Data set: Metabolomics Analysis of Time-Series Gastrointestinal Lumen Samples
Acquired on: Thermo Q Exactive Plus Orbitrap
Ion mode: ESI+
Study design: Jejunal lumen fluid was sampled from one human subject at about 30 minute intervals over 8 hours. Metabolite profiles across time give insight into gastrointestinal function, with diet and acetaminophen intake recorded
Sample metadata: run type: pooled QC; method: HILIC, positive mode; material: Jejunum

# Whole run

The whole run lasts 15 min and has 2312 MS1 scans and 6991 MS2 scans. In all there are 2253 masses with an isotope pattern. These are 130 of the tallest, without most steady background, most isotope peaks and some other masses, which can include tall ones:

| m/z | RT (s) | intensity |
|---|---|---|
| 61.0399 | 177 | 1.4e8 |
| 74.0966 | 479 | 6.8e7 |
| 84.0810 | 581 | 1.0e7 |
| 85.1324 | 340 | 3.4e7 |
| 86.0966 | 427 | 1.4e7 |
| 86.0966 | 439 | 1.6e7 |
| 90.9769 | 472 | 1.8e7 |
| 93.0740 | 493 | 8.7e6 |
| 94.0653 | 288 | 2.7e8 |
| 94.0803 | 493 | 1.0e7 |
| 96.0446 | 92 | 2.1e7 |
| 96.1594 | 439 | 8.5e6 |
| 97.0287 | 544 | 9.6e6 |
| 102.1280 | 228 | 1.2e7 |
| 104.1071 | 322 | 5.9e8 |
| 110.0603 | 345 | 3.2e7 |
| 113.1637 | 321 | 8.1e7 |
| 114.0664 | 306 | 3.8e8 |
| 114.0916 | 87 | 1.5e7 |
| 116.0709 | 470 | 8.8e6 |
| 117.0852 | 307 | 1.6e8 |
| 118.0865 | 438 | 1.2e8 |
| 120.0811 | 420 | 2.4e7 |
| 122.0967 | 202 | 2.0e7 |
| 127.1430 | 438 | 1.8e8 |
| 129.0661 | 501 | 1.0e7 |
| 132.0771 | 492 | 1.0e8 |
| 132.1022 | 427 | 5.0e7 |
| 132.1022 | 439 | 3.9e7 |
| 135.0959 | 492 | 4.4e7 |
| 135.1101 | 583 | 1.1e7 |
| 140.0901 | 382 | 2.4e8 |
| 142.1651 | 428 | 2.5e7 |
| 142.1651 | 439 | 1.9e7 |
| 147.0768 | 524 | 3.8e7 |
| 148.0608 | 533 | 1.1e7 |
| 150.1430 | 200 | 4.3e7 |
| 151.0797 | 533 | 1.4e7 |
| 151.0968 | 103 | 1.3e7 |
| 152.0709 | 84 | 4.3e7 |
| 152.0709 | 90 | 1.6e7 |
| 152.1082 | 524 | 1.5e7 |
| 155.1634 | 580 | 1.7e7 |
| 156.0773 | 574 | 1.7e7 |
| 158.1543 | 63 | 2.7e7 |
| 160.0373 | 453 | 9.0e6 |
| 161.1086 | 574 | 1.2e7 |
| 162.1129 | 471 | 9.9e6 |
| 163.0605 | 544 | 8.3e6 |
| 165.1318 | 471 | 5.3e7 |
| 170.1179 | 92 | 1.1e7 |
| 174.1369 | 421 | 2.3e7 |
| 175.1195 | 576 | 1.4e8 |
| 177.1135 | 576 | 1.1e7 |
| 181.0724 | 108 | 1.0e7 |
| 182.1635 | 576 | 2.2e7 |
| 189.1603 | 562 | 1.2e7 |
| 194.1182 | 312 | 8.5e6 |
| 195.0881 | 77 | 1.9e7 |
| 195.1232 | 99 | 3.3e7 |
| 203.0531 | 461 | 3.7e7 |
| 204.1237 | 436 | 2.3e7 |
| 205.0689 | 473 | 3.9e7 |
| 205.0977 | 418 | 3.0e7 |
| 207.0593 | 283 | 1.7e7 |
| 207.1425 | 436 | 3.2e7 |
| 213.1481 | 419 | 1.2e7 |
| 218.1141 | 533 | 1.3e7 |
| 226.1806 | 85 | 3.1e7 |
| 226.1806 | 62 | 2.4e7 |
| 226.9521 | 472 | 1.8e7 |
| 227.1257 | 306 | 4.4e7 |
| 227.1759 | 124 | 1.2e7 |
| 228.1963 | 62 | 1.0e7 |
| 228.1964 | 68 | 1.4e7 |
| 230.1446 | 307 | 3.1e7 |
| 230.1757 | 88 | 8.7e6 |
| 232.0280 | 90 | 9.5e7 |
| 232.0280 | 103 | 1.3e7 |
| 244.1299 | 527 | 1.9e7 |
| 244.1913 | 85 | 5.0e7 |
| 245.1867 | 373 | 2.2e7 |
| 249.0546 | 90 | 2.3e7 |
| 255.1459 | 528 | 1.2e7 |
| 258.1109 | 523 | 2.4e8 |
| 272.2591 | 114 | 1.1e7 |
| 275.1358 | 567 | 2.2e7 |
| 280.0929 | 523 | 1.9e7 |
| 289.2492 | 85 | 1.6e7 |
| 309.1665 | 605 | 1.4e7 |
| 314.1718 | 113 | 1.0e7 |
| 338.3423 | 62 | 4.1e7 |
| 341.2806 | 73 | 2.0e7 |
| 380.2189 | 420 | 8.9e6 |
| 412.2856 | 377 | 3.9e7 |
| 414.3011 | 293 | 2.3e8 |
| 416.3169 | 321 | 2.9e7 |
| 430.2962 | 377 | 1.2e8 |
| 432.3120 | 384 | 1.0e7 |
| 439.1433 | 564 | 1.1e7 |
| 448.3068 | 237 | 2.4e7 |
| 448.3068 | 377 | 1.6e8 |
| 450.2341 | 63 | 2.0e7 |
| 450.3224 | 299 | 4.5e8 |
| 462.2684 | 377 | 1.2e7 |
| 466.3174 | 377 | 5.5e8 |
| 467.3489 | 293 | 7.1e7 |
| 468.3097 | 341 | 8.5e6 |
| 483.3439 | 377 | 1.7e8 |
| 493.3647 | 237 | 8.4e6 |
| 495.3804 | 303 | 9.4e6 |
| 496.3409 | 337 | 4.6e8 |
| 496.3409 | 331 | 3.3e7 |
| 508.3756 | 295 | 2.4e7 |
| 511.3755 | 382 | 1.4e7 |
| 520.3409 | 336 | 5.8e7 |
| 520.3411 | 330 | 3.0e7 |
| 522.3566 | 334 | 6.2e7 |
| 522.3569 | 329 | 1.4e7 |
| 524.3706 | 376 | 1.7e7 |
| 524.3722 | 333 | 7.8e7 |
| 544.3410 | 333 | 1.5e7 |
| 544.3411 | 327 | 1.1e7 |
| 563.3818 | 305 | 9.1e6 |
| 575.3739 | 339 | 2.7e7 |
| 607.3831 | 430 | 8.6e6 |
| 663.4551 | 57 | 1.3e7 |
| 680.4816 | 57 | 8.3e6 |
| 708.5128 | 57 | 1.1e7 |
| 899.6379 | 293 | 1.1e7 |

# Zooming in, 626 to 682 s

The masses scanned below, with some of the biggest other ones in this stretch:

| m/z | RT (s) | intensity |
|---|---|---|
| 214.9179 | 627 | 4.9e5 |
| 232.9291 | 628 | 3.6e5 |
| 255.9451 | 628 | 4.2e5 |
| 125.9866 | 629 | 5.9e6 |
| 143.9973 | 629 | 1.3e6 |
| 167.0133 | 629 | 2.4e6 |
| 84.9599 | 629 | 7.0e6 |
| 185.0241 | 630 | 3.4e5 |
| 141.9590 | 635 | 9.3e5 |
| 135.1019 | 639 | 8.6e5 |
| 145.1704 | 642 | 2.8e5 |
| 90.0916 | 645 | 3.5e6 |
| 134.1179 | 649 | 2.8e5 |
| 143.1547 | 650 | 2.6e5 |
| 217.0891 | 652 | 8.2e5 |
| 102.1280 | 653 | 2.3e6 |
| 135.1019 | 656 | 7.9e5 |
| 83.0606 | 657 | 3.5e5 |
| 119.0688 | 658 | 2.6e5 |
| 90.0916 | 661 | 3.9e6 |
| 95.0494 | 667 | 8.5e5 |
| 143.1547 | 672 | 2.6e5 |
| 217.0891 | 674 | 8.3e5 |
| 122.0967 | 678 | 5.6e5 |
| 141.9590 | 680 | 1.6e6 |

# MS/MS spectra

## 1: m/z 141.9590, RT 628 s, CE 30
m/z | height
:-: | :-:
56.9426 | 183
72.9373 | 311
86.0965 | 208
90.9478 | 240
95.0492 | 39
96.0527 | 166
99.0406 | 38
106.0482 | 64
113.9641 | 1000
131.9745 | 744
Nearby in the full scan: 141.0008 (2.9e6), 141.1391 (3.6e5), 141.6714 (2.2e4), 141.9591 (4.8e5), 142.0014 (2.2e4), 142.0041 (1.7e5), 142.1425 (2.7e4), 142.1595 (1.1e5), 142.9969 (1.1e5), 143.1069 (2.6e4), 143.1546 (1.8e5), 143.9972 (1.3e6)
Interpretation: Reads as inorganic or metal-containing ion. Estimated probability 0.80.

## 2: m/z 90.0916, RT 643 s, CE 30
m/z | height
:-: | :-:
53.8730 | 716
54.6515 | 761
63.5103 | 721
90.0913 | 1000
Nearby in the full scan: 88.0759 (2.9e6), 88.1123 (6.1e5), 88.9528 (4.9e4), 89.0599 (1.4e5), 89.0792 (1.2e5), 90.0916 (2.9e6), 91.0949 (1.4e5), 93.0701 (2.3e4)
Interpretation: Ion formula C4H12NO+; adduct and structure open. A better scan would help confirm this. Much of the strong signal is not assigned to this ion.

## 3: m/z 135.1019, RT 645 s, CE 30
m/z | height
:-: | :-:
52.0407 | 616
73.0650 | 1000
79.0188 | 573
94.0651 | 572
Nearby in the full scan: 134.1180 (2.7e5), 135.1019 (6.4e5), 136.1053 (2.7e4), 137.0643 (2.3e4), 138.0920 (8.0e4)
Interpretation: C6H15O3+; most likely C6H14O3 as [M+H]+. No structure assigned. Much of the strong signal is not assigned to this ion.

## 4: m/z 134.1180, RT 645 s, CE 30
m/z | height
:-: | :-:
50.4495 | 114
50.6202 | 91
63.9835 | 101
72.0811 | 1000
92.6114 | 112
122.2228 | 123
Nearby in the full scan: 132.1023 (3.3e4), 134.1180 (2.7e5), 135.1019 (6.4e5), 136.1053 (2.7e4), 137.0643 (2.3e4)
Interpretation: C6H16NO2+; most likely C6H15NO2 as [M+H]+. No structure assigned. A better scan would help confirm this. Estimated probability 0.74.
Fragment ions: m/z 72.0811 C4H10N+ loss of C2H6O2
Chance of each structure for C6H15NO2 [M+H]+: 2-(2-(Dimethylamino)ethoxy)ethanol, CN(C)CCOCCO: 17% | 2-(3-amino-2-methylpropoxy)ethanol, CC(CN)COCCO: 4% | other: 79%

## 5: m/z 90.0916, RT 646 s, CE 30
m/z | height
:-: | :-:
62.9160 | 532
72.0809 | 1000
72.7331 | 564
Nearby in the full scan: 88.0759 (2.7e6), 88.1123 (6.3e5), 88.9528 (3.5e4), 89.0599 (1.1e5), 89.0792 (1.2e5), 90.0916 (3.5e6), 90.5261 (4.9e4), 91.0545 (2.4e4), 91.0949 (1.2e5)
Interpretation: C4H12NO+; most likely C4H11NO as [M+H]+. No structure assigned.

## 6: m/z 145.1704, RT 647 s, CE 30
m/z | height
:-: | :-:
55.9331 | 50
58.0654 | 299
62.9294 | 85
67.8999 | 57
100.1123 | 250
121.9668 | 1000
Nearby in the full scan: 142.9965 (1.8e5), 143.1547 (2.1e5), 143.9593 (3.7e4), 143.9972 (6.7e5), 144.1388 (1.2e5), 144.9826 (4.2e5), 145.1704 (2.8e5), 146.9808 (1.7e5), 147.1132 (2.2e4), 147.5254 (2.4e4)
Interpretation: C8H21N2+; most likely C8H20N2 as [M+H]+. No structure assigned. Much of the strong signal is not assigned to this ion. The spectrum may be mixed.

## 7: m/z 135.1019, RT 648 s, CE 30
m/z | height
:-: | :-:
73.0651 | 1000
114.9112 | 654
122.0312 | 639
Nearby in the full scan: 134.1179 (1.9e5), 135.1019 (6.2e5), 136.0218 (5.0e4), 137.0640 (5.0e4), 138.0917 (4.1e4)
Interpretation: C6H15O3+; most likely C6H14O3 as [M+H]+. No structure assigned. Much of the strong signal is not assigned to this ion.

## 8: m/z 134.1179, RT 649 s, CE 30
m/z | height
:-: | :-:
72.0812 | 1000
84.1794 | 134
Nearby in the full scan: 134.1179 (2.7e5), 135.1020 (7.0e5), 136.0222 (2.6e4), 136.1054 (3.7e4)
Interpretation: C6H16NO2+; most likely C6H15NO2 as [M+H]+. No structure assigned. A better scan would help confirm this. Estimated probability 0.84.
Fragment ions: m/z 72.0812 C4H10N+ loss of C2H6O2
Chance of each structure for C6H15NO2 [M+H]+: 2-(2-(Dimethylamino)ethoxy)ethanol, CN(C)CCOCCO: 14% | 2-(3-amino-2-methylpropoxy)ethanol, CC(CN)COCCO: 3% | other: 83%

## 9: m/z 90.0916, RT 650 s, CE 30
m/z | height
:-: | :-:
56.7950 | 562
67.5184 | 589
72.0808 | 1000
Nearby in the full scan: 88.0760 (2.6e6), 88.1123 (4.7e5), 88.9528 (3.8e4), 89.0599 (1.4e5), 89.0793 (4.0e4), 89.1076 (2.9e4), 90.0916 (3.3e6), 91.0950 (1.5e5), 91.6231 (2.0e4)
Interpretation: Ion formula C4H12NO+; adduct and structure open. A better scan would help confirm this.

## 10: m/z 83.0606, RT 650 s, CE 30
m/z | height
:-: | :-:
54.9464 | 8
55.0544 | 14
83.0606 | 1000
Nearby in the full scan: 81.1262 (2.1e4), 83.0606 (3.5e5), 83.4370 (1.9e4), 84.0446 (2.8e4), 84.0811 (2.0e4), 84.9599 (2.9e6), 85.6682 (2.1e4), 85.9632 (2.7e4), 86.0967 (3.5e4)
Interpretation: Ion formula C4H7N2+; adduct and structure open. A better scan would help confirm this.

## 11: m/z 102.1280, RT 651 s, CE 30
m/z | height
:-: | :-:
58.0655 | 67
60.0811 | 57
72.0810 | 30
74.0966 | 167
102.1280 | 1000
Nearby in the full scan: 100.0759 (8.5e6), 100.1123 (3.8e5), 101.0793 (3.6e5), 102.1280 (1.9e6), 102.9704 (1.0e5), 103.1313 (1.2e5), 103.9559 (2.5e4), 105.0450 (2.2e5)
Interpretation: [M+H]+ of C6H15N; best candidate, uncertain: Triethylamine, CCN(CC)CC. Estimated probability 0.59. Class: Organonitrogen compounds.
Fragment ions: m/z 58.0655 C3H8N+ loss of C3H8 | m/z 60.0811 C3H10N+ loss of C3H6 | m/z 72.0810 C4H10N+ loss of C2H6 | m/z 74.0966 C4H12N+ loss of C2H4 | m/z 102.1280 C6H16N+ precursor
Chance of each structure for C6H15N [M+H]+: Triethylamine, CCN(CC)CC: 59% | other: 41%

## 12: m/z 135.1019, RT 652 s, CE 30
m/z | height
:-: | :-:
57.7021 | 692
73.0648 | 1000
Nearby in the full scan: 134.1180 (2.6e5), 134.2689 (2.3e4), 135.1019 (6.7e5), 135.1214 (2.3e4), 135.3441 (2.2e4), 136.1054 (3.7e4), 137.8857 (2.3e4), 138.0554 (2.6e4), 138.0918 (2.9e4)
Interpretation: C6H15O3+; most likely C6H14O3 as [M+H]+. No structure assigned. Estimated probability 0.75. Class: Organooxygen compounds. A better scan would help confirm this.
Fragment ions: m/z 73.0648 C4H9O+ loss of C2H6O2
Chance of each structure for C6H14O3 [M+H]+: 2-(2-Ethoxyethoxy)ethanol, CCOCCOCCO: 29% | 1-methoxy-2-(methoxymethoxy)propane, COCOC(C)COC: 6% | other: 65%

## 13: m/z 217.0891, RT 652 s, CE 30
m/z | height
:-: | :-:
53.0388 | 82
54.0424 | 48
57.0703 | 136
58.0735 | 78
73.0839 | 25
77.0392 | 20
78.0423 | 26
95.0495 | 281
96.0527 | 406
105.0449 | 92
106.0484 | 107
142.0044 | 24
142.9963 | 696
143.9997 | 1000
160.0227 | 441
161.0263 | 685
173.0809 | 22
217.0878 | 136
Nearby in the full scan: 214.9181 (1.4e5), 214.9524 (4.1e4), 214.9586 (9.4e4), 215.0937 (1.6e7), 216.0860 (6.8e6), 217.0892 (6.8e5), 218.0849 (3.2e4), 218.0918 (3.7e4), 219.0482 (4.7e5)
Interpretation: Probably not a sample metabolite as such: magnesium adduct ion, MgC4H16N3O4Na+. Estimated probability 0.55.

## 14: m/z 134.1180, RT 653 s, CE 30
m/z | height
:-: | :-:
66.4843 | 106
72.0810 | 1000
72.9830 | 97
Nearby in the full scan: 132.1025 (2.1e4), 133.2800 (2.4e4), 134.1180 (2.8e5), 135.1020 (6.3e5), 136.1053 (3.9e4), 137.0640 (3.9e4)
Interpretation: C6H16NO2+; most likely C6H15NO2 as [M+H]+. No structure assigned. A better scan would help confirm this. Estimated probability 0.83.
Fragment ions: m/z 72.0810 C4H10N+ loss of C2H6O2
Chance of each structure for C6H15NO2 [M+H]+: 2-(2-(Dimethylamino)ethoxy)ethanol, CN(C)CCOCCO: 18% | 2-(3-amino-2-methylpropoxy)ethanol, CC(CN)COCCO: 4% | other: 78%

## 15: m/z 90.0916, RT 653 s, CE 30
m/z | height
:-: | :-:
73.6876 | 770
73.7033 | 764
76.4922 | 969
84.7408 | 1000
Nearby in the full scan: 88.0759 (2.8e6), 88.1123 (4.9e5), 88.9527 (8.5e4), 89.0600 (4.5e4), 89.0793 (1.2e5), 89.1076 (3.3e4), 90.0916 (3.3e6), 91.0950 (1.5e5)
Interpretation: Best ion formula, uncertain: C4H12NO+. A better scan would help confirm this. Much of the strong signal is not assigned to this ion.

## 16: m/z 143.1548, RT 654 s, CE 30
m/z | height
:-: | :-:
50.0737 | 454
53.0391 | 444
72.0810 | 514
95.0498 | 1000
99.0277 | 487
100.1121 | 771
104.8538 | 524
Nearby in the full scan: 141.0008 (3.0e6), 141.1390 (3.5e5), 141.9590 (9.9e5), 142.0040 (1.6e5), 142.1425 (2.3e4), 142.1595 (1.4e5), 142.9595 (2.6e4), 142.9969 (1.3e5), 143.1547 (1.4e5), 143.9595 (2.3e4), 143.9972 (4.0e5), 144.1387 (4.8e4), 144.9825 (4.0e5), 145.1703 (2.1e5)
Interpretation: Ion formula C8H19N2+; adduct and structure open. Much of the strong signal is not assigned to this ion. The spectrum may be mixed.

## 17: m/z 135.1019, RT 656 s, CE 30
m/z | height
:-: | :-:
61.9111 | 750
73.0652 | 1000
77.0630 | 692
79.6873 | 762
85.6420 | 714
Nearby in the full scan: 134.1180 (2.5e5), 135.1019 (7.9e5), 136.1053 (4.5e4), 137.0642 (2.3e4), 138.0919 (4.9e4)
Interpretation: C6H15O3+; most likely C6H14O3 as [M+H]+. No structure assigned. Much of the strong signal is not assigned to this ion.

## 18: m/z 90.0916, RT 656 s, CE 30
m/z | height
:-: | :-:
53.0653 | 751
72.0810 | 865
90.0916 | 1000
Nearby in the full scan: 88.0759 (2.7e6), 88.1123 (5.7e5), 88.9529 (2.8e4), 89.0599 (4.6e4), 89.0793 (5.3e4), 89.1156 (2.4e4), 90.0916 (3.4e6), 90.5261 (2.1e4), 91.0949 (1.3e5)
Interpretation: [M+H]+ of C4H11NO; best candidate, uncertain: Dimethylethanolamine, CN(C)CCO. A better scan would help confirm this. Estimated probability 0.57.
Fragment ions: m/z 72.0810 C4H10N+ loss of H2O | m/z 90.0916 C4H12NO+ precursor
Chance of each structure for C4H11NO [M+H]+: Dimethylethanolamine, CN(C)CCO: 57% | 2-(ethylamino)ethanol, CCNCCO: 10% | other: 33%

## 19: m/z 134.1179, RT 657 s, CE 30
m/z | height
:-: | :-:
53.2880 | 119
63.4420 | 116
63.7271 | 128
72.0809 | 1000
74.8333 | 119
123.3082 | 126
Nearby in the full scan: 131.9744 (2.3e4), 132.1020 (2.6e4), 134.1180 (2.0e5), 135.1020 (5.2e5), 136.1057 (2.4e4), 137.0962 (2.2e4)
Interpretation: C6H16NO2+; most likely C6H15NO2 as [M+H]+. No structure assigned. A better scan would help confirm this. Estimated probability 0.83.
Fragment ions: m/z 72.0809 C4H10N+ loss of C2H6O2
Chance of each structure for C6H15NO2 [M+H]+: 2-(2-(Dimethylamino)ethoxy)ethanol, CN(C)CCOCCO: 18% | 2-(3-amino-2-methylpropoxy)ethanol, CC(CN)COCCO: 4% | other: 78%

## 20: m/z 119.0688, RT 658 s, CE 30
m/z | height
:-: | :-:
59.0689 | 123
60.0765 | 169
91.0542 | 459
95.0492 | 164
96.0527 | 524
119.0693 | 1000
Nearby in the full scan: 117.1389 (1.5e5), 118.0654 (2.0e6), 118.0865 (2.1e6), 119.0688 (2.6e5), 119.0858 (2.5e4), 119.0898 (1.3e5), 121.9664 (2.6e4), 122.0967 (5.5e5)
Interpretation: No confident match or formula.

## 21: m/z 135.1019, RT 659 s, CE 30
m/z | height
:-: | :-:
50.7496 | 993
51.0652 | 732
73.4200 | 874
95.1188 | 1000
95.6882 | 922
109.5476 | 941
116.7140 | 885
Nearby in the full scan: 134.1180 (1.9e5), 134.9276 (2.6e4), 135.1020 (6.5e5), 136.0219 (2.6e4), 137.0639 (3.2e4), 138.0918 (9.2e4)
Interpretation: Best ion formula, uncertain: C6H15O3+. A better scan would help confirm this. Much of the strong signal is not assigned to this ion.

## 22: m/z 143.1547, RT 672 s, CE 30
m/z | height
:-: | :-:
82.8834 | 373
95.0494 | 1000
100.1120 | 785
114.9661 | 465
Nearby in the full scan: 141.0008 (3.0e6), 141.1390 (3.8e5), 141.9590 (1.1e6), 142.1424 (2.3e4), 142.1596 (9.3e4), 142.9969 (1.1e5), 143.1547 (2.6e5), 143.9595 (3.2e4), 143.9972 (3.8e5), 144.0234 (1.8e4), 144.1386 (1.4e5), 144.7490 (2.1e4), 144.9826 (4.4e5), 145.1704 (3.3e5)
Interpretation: Ion formula C8H19N2+; adduct and structure open. A better scan would help confirm this. Much of the strong signal is not assigned to this ion.

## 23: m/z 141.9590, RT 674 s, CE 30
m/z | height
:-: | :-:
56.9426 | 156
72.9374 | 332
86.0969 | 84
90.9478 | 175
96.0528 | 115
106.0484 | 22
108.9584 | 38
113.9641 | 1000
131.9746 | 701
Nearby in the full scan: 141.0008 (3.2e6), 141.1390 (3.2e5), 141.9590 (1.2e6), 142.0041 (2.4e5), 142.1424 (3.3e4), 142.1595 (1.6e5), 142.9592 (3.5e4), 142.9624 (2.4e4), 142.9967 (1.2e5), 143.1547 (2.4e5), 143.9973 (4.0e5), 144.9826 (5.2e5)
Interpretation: Reads as inorganic or metal-containing ion. Estimated probability 0.80.

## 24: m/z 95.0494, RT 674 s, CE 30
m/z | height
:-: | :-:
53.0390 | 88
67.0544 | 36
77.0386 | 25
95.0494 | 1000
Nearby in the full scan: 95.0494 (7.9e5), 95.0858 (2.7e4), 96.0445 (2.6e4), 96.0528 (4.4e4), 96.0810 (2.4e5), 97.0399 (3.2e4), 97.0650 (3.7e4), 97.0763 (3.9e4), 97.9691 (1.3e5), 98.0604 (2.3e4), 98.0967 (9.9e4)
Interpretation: C6H7O+; most likely C6H6O as [M+H]+. No structure assigned. Estimated probability 0.88.
Fragment ions: m/z 53.0390 C4H5+ loss of C2H2O | m/z 67.0544 C5H7+ loss of CO | m/z 77.0386 C6H5+ loss of H2O | m/z 95.0494 C6H7O+ precursor
Chance of each structure for C6H6O [M+H]+: Phenol, Oc1ccccc1: 43% | other: 57%

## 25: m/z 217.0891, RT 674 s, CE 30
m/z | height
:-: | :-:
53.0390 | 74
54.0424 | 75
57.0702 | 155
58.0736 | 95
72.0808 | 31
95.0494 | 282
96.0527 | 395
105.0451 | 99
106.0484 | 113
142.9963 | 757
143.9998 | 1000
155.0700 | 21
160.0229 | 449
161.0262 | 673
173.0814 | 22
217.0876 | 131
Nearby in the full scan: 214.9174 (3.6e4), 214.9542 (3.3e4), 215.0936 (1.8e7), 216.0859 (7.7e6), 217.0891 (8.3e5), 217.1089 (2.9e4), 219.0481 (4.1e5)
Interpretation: Probably not a sample metabolite as such: magnesium adduct ion, MgC4H16N3O4Na+. Estimated probability 0.55.

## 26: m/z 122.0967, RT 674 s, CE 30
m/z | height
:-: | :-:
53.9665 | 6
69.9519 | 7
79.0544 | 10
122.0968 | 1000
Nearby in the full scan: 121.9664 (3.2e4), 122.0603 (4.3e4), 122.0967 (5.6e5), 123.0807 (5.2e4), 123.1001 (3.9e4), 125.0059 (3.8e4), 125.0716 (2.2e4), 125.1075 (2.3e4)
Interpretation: Ion formula C8H12N+; adduct and structure open.

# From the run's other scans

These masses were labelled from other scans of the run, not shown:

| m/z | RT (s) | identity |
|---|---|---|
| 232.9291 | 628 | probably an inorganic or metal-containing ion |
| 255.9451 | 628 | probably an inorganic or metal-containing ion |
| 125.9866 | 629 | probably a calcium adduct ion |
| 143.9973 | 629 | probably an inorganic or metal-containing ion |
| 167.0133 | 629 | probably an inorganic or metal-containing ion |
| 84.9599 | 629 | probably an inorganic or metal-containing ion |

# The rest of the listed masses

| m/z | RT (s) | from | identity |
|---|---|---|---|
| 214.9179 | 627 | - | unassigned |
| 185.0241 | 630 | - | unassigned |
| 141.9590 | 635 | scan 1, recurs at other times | probably an inorganic or metal-containing ion (perhaps background, or a peak's tail) |
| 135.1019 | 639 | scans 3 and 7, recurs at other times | probably C6H14O3 [M+H]+ (the spectrum may be mixed) (perhaps background, or a peak's tail) |
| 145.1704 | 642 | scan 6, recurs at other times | probably C8H20N2 [M+H]+ (the spectrum may be mixed) (perhaps background, or a peak's tail) |
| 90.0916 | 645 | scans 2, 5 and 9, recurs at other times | probably C4H11NO [M+H]+ (perhaps background, or a peak's tail) |
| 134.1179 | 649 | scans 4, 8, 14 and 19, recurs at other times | probably C6H15NO2 [M+H]+ (perhaps background, or a peak's tail) |
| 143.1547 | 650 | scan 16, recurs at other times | probably C8H19N2+ (the spectrum may be mixed) (perhaps background, or a peak's tail) |
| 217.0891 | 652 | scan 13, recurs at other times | probably a magnesium adduct ion (perhaps background, or a peak's tail) |
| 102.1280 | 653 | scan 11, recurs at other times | tentatively Triethylamine, C6H15N [M+H]+, usually a lab contaminant (perhaps background, or a peak's tail) |
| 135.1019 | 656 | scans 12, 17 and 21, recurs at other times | probably C6H14O3 [M+H]+ (perhaps background, or a peak's tail) |
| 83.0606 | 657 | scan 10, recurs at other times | probably C4H7N2+ (perhaps background, or a peak's tail) |
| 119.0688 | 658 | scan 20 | unassigned |
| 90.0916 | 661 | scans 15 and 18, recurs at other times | tentatively Dimethylethanolamine, C4H11NO [M+H]+ (perhaps background, or a peak's tail) |
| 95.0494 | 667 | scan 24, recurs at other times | probably C6H6O [M+H]+ (perhaps background, or a peak's tail) |
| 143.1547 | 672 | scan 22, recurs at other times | probably C8H19N2+ (the spectrum may be mixed) (perhaps background, or a peak's tail) |
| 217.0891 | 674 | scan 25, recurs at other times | probably a magnesium adduct ion (perhaps background, or a peak's tail) |
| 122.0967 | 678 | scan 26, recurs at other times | probably C8H12N+ (perhaps background, or a peak's tail) |
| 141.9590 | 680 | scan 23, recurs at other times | probably an inorganic or metal-containing ion (perhaps background, or a peak's tail) |